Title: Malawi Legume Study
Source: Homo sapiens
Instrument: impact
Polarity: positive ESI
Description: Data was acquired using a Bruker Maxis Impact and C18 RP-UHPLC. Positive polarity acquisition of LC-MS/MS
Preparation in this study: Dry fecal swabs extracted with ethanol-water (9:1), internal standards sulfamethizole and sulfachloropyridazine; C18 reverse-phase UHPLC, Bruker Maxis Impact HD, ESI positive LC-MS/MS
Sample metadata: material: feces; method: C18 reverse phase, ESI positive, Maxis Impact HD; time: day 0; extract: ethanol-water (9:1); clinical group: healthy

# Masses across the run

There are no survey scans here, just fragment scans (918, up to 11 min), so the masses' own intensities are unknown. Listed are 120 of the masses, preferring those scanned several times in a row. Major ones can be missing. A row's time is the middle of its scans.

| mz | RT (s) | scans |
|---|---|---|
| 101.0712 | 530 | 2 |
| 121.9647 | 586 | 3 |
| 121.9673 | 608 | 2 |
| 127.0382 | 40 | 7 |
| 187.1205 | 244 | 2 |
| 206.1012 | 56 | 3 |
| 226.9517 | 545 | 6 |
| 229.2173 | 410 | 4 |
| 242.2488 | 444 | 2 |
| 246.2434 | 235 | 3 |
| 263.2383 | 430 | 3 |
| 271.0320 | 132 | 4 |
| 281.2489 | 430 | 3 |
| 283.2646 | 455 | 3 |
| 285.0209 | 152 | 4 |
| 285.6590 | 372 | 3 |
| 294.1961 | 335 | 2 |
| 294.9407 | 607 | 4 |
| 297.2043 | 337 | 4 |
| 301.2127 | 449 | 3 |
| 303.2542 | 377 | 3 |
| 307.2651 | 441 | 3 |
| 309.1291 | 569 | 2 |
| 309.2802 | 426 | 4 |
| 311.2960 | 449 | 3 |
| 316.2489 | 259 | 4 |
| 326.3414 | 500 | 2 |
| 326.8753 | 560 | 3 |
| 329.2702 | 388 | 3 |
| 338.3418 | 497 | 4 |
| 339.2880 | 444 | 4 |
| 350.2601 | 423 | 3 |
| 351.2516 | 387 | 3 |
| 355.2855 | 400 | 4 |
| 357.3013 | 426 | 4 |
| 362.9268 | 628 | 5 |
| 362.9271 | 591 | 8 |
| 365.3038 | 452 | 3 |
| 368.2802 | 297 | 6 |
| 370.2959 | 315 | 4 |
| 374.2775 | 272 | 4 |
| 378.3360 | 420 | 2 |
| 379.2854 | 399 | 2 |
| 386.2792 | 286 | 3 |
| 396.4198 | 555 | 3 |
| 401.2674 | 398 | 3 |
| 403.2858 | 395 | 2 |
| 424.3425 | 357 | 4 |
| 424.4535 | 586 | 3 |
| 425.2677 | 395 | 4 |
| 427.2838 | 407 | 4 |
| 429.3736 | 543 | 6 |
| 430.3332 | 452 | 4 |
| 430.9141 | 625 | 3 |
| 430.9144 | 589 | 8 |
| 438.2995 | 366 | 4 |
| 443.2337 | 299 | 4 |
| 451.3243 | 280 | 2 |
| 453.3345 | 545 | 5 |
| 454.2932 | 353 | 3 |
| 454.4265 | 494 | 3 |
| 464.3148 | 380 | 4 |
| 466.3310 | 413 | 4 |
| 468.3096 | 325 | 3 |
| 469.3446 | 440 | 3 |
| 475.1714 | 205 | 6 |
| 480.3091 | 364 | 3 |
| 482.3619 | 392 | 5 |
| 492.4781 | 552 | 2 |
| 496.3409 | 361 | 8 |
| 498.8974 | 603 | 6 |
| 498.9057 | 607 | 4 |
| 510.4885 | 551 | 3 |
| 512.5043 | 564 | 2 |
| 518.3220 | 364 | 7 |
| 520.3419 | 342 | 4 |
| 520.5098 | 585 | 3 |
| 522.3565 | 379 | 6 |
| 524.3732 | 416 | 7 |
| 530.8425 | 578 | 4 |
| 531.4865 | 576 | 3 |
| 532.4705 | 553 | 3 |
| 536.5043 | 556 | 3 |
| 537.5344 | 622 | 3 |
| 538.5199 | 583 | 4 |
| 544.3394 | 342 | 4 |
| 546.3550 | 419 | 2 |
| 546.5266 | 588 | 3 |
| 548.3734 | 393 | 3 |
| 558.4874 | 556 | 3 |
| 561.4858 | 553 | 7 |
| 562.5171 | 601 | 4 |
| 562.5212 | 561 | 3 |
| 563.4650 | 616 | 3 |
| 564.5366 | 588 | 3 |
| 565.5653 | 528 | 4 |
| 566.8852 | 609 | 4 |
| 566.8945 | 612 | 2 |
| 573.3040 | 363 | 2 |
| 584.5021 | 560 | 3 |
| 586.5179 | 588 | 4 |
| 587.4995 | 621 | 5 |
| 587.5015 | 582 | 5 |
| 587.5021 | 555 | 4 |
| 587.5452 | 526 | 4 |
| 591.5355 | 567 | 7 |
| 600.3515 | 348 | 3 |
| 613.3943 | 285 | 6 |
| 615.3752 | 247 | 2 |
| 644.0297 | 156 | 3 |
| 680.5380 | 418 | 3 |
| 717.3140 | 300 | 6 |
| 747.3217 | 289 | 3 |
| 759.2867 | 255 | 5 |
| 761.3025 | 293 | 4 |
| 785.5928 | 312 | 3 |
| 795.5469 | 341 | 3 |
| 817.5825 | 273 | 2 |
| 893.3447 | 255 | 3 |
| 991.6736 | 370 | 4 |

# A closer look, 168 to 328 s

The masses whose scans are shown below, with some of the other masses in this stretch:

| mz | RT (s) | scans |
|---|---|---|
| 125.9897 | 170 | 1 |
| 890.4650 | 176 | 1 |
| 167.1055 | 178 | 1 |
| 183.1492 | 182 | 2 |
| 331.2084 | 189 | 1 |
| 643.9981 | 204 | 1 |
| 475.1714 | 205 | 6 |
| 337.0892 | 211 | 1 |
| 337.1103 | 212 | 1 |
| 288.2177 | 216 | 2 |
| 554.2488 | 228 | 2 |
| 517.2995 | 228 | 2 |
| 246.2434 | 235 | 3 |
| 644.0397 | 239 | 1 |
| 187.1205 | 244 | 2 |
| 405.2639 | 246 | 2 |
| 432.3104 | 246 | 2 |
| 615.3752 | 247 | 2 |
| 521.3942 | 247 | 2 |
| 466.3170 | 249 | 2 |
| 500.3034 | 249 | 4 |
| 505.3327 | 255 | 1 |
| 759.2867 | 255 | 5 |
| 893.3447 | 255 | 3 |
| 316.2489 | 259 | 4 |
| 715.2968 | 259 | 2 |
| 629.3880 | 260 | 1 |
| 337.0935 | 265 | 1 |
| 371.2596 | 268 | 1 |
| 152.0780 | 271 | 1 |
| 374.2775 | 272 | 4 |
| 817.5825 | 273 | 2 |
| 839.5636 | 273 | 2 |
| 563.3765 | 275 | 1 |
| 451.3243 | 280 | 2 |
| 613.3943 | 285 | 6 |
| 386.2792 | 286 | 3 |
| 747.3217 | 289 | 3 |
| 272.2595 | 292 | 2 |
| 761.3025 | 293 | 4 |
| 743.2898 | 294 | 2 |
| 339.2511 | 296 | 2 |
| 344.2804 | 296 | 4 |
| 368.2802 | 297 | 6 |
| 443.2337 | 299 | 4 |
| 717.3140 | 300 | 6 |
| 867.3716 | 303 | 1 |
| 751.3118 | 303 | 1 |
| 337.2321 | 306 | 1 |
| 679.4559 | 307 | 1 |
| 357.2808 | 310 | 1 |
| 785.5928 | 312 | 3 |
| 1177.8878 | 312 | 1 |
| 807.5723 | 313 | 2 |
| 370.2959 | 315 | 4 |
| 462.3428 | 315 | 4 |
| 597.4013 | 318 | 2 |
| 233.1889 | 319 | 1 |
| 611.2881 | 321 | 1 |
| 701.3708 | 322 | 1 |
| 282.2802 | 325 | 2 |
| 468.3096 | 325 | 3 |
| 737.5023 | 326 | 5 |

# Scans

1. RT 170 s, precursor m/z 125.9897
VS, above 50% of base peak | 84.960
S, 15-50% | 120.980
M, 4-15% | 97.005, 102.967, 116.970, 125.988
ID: Reads as inorganic or metal-containing ion. A better scan would help confirm this. Estimated probability 0.65.

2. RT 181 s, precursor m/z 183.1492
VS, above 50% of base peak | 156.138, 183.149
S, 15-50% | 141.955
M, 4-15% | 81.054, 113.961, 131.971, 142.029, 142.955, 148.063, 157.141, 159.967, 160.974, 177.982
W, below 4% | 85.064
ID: Ion C10H19N2O+, likely [M+H]+ of C10H18N2O; structure open. A better scan would help confirm this. Estimated probability 0.86.
Peaks:
  156.138 = C9H18NO+ (loss of HCN)
  183.149 = precursor

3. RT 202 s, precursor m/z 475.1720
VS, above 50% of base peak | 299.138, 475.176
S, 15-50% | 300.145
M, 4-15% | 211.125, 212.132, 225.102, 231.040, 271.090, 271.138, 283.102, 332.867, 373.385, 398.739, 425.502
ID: Losses from the precursor: C6H8O6 to 299.138. Candidate ion formulas, none certain: C23H27N2O9+ 0.09. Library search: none.

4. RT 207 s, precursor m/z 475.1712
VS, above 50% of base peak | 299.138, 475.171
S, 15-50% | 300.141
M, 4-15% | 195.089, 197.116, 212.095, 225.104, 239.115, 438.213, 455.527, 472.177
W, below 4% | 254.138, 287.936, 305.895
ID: Losses from the precursor: C6H8O6 to 299.138. Candidate ion formulas, none certain: C23H27N2O9+ 0.09. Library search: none.

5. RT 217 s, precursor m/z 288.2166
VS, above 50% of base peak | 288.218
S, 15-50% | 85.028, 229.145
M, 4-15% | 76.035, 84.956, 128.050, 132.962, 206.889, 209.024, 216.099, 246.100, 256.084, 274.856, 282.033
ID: Composition C15H30NO4+; not identified further. A better scan would help confirm this.

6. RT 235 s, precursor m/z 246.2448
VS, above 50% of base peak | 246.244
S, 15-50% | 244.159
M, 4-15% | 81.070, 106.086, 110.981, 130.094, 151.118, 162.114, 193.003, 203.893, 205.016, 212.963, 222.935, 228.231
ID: Composition C14H32NO2+; not identified further. A better scan would help confirm this.

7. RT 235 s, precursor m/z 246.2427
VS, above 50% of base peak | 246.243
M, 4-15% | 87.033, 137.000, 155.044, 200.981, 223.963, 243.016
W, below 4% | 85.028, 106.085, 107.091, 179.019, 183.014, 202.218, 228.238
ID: Tentative composition C14H32NO2+. A better scan would help confirm this.

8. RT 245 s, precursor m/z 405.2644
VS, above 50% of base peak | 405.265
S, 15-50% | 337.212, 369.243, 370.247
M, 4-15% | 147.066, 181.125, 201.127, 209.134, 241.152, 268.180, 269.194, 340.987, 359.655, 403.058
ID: Tentative composition C24H37O5+.

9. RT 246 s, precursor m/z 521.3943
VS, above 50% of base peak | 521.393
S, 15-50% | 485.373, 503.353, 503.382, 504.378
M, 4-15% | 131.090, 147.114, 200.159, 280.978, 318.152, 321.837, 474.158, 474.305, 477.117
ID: Tentative composition C30H53N2O5+. A better scan would help confirm this.

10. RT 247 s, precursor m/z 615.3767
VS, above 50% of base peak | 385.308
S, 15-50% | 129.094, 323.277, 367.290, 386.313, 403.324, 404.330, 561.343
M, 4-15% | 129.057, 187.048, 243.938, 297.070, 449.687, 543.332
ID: Composition C32H55O11+; not identified further.

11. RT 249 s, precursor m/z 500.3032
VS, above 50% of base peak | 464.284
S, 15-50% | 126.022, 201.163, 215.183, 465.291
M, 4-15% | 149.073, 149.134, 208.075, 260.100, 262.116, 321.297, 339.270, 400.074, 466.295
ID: Composition C26H46NO6S+; not identified further. Estimated probability 0.97. Class: Steroids and steroid derivatives.
Chance of each structure for C26H45NO6S [M+H]+:
  Taurodeoxycholic acid, CC(CCC(=O)NCCS(=O)(=O)O)C1CCC2C3CCC4CC(O)CCC4(C)C3CC(O)C12C (0.20)
  Taurochenodeoxycholic acid, CC(CCC(=O)NCCS(=O)(=O)O)C1CCC2C3C(O)CC4CC(O)CCC4(C)C3CCC12C (0.04)
  CC(CCC(=O)NCCS(=O)(=O)O)C1CCC2C1C(C)CC1C2C(O)CC2CC(O)CCC21C (0.04)
  CC(CCC(=O)NCCS(=O)(=O)O)C1CCC2C3C(O)CC4C(O)CCCC4(C)C3CCC12C (0.03)
  none of these (0.69)
Peaks:
  126.022 = C2H8NO3S+
  149.134 = C11H17+
  201.163 = C15H21+
  208.075 = C14H10NO+
  215.183 = C13H27S+
  464.284 = C26H42NO4S+ (loss of 2 H2O)

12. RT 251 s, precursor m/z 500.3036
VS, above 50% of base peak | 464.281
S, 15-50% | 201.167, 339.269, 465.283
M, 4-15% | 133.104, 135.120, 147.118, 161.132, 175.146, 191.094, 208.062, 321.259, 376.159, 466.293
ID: Tentative composition C26H46NO6S+. Estimated probability 0.87. Class: Steroids and steroid derivatives.
Chance of each structure for C26H45NO6S [M+H]+:
  Taurodeoxycholic acid, CC(CCC(=O)NCCS(=O)(=O)O)C1CCC2C3CCC4CC(O)CCC4(C)C3CC(O)C12C (0.28)
  CC(CCC(=O)NCCS(=O)(=O)O)C1CCC2C1C(C)CC1C2C(O)CC2CC(O)CCC21C (0.06)
  Taurochenodeoxycholic acid, CC(CCC(=O)NCCS(=O)(=O)O)C1CCC2C3C(O)CC4CC(O)CCC4(C)C3CCC12C (0.04)
  none of these (0.62)
Peaks:
  133.104 = C7H17S+
  147.118 = C11H15+
  161.132 = C12H17+
  201.167 = C12H25S+
  464.281 = C26H42NO4S+ (loss of 2 H2O)

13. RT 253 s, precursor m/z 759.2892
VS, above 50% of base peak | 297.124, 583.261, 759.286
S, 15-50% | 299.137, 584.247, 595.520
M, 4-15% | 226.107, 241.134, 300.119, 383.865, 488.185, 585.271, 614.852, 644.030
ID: Ion C39H43N4O12+, likely [M+H]+ of C39H42N4O12; structure open. Estimated probability 0.80. Class: Tetrapyrroles and derivatives. A better scan would help confirm this.
Peaks:
  226.107 = C11H16NO4+
  241.134 = C15H17N2O+
  300.119 = C12H18N3O6+
  759.286 = precursor

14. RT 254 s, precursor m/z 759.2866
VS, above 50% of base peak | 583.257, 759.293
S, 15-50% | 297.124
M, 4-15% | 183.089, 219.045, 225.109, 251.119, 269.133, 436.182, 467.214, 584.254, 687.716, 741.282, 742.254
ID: Ion C39H43N4O12+, likely [M+H]+ of C39H42N4O12; structure open. Estimated probability 0.79. Class: Tetrapyrroles and derivatives. A better scan would help confirm this.
Peaks:
  225.109 = C7H17N2O6+
  251.119 = C16H15N2O+
  297.124 = C17H17N2O3+
  583.257 = C33H35N4O6+
  741.282 = C39H41N4O11+ (loss of H2O)
  742.254 = C39H40N3O12+ (loss of NH3)
  759.293 = precursor

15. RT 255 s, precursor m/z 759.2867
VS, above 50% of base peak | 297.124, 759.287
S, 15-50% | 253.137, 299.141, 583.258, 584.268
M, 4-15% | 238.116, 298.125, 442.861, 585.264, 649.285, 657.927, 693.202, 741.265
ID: Ion C39H43N4O12+, likely [M+H]+ of C39H42N4O12; structure open. Estimated probability 0.81. Class: Tetrapyrroles and derivatives. A better scan would help confirm this.
Peaks:
  253.137 = C9H21N2O6+
  584.268 = C35H38NO7+
  759.287 = precursor

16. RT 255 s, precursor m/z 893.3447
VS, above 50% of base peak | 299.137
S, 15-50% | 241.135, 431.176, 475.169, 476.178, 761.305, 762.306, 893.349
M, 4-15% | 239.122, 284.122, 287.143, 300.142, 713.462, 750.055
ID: Ion C44H53N4O16+, likely [M+H]+ of C44H52N4O16; structure open. A better scan would help confirm this. Estimated probability 0.75.
Peaks:
  239.122 = C8H19N2O6+
  241.135 = C15H17N2O+
  761.305 = C39H45N4O12+
  893.349 = precursor

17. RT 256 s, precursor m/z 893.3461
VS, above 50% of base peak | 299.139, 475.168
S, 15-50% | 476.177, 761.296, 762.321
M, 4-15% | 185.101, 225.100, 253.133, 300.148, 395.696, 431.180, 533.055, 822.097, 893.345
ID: Ion C44H53N4O16+, likely [M+H]+ of C44H52N4O16; structure open. A better scan would help confirm this. Estimated probability 0.75.
Peaks:
  253.133 = C16H17N2O+
  299.139 = C17H19N2O3+
  300.148 = C20H18N3+
  762.321 = C40H48N3O12+
  893.345 = precursor

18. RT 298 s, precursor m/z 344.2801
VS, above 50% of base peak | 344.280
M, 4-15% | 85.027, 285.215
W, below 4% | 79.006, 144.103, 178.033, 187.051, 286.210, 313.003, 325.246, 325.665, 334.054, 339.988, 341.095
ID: Tentative composition C19H38NO4+.

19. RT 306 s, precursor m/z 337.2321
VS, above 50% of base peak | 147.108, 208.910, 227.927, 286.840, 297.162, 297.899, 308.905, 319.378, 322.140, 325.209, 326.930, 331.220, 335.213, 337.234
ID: Tentative composition C18H34NaO4+. Another ion of the same compound would help confirm this.

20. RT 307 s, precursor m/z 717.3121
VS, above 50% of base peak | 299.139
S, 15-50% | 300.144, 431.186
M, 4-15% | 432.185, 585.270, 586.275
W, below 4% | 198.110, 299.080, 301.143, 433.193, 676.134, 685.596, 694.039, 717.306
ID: Tentative composition C38H45N4O10+. A better scan would help confirm this. Estimated probability 0.68.
Chance of each structure for C38H44N4O10 [M+H]+:
  C=CC1=C(C)C(=Cc2[nH]c(Cc3[nH]c(C=C4NC(=O)C(C)=C4C=C)c(C)c3CCC(=O)O)c(CCC(=O)OC3OCC(O)C(O)C3O)c2C)NC1=O (0.25)
  none of these (0.75)
Peaks:
  299.139 = C17H19N2O3+
  717.306 = precursor

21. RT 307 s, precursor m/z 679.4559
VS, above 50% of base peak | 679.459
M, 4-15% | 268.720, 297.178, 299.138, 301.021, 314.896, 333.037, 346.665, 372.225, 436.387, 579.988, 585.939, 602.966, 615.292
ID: Tentative composition C33H68NaO12+. Another ion of the same compound would help confirm this.

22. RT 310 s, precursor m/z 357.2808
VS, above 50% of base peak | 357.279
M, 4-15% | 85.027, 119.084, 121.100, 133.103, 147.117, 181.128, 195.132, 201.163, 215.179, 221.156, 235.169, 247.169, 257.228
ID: Tentative composition C24H37O2+. Estimated probability 0.86.
Peaks:
  119.084 = C9H11+
  121.100 = C9H13+
  133.103 = C10H13+
  147.117 = C11H15+
  201.163 = C15H21+
  215.179 = C16H23+
  221.156 = C14H21O2+
  235.169 = C15H23O2+
  247.169 = C16H23O2+
  257.228 = C19H29+
  357.279 = precursor

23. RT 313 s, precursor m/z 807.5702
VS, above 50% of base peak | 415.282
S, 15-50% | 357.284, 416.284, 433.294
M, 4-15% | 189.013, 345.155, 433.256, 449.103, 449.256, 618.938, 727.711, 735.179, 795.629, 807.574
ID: Composition C48H80NaO8+; not identified further. A better scan would help confirm this. Estimated probability 0.98.
Peaks:
  449.256 = C25H37O7+
  807.574 = precursor

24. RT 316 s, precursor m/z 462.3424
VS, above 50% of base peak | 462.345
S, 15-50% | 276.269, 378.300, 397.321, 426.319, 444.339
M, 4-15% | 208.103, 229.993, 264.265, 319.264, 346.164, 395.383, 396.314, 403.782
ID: Tentative composition C24H48NO7+.

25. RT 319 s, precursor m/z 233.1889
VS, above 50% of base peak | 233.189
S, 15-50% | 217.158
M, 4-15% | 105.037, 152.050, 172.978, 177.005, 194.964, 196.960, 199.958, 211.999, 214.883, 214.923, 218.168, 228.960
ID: Tentative composition C16H25O+. A better scan would help confirm this.

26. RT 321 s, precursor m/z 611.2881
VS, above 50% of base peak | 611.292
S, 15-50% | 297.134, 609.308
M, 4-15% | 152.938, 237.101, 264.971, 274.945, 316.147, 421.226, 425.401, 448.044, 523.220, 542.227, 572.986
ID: Tentative composition C35H39N4O6+. A better scan would help confirm this.

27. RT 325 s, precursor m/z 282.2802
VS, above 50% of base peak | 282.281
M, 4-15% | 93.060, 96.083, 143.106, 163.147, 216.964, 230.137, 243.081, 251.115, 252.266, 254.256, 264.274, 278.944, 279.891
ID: Tentative composition C18H36NO+.

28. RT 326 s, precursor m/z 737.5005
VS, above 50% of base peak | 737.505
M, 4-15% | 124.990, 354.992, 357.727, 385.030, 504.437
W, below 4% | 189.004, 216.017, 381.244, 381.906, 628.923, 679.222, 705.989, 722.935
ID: Tentative composition C36H74NaO13+. Another ion of the same compound would help confirm this.

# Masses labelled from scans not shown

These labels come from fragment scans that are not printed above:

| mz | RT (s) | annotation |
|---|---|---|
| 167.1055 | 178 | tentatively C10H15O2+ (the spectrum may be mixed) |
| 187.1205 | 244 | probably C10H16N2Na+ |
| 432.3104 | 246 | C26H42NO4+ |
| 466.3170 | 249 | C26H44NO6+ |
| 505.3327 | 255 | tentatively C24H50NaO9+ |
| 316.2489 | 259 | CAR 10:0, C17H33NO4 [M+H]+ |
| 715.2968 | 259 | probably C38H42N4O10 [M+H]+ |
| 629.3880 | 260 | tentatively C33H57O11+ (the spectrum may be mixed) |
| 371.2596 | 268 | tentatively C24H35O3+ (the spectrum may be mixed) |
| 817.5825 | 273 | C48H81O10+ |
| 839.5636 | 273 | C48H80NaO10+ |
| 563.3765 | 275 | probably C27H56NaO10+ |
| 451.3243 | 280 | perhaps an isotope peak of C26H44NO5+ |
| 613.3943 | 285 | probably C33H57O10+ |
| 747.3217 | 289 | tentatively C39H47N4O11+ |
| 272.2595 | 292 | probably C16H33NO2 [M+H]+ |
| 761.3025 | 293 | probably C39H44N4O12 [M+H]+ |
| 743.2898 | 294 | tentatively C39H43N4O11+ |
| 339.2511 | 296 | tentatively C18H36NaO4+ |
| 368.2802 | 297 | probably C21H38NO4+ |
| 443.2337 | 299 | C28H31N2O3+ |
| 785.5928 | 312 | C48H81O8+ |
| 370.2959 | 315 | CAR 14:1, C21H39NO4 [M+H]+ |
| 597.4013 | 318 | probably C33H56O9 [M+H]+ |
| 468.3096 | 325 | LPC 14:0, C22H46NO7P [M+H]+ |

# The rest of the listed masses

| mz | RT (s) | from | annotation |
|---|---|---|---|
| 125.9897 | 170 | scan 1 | probably an inorganic or metal-containing ion |
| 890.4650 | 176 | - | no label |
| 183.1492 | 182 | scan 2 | probably C10H18N2O [M+H]+ |
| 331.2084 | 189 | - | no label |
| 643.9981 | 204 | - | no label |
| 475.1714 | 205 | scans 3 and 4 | no label |
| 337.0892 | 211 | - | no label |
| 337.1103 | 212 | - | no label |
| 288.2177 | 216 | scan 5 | probably C15H30NO4+ |
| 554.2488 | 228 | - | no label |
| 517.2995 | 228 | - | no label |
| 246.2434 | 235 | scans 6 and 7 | probably C14H32NO2+ |
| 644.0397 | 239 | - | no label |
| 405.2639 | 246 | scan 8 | tentatively C24H37O5+ |
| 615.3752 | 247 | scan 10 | probably C32H55O11+ |
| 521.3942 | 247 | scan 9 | tentatively C30H53N2O5+ |
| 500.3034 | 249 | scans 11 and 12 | C26H46NO6S+ |
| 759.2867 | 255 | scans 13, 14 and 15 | probably C39H42N4O12 [M+H]+ |
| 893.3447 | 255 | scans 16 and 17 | probably C44H52N4O16 [M+H]+ |
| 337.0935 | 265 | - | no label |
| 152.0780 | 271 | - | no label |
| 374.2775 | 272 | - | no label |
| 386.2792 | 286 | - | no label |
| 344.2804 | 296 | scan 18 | tentatively C19H38NO4+ |
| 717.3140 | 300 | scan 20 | tentatively C38H45N4O10+ |
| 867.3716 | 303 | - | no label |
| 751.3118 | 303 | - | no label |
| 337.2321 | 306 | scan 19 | tentatively C18H34NaO4+ |
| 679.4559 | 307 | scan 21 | tentatively C33H68NaO12+ |
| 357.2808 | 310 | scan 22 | tentatively C24H37O2+ |
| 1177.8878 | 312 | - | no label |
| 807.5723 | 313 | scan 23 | probably C48H80NaO8+ |
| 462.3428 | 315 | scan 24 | tentatively C24H48NO7+ |
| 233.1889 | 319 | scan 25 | tentatively C16H25O+ |
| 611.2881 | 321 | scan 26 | tentatively C35H39N4O6+ |
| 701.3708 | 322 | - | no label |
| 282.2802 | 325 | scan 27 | tentatively C18H36NO+ |
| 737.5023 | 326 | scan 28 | tentatively C36H74NaO13+ |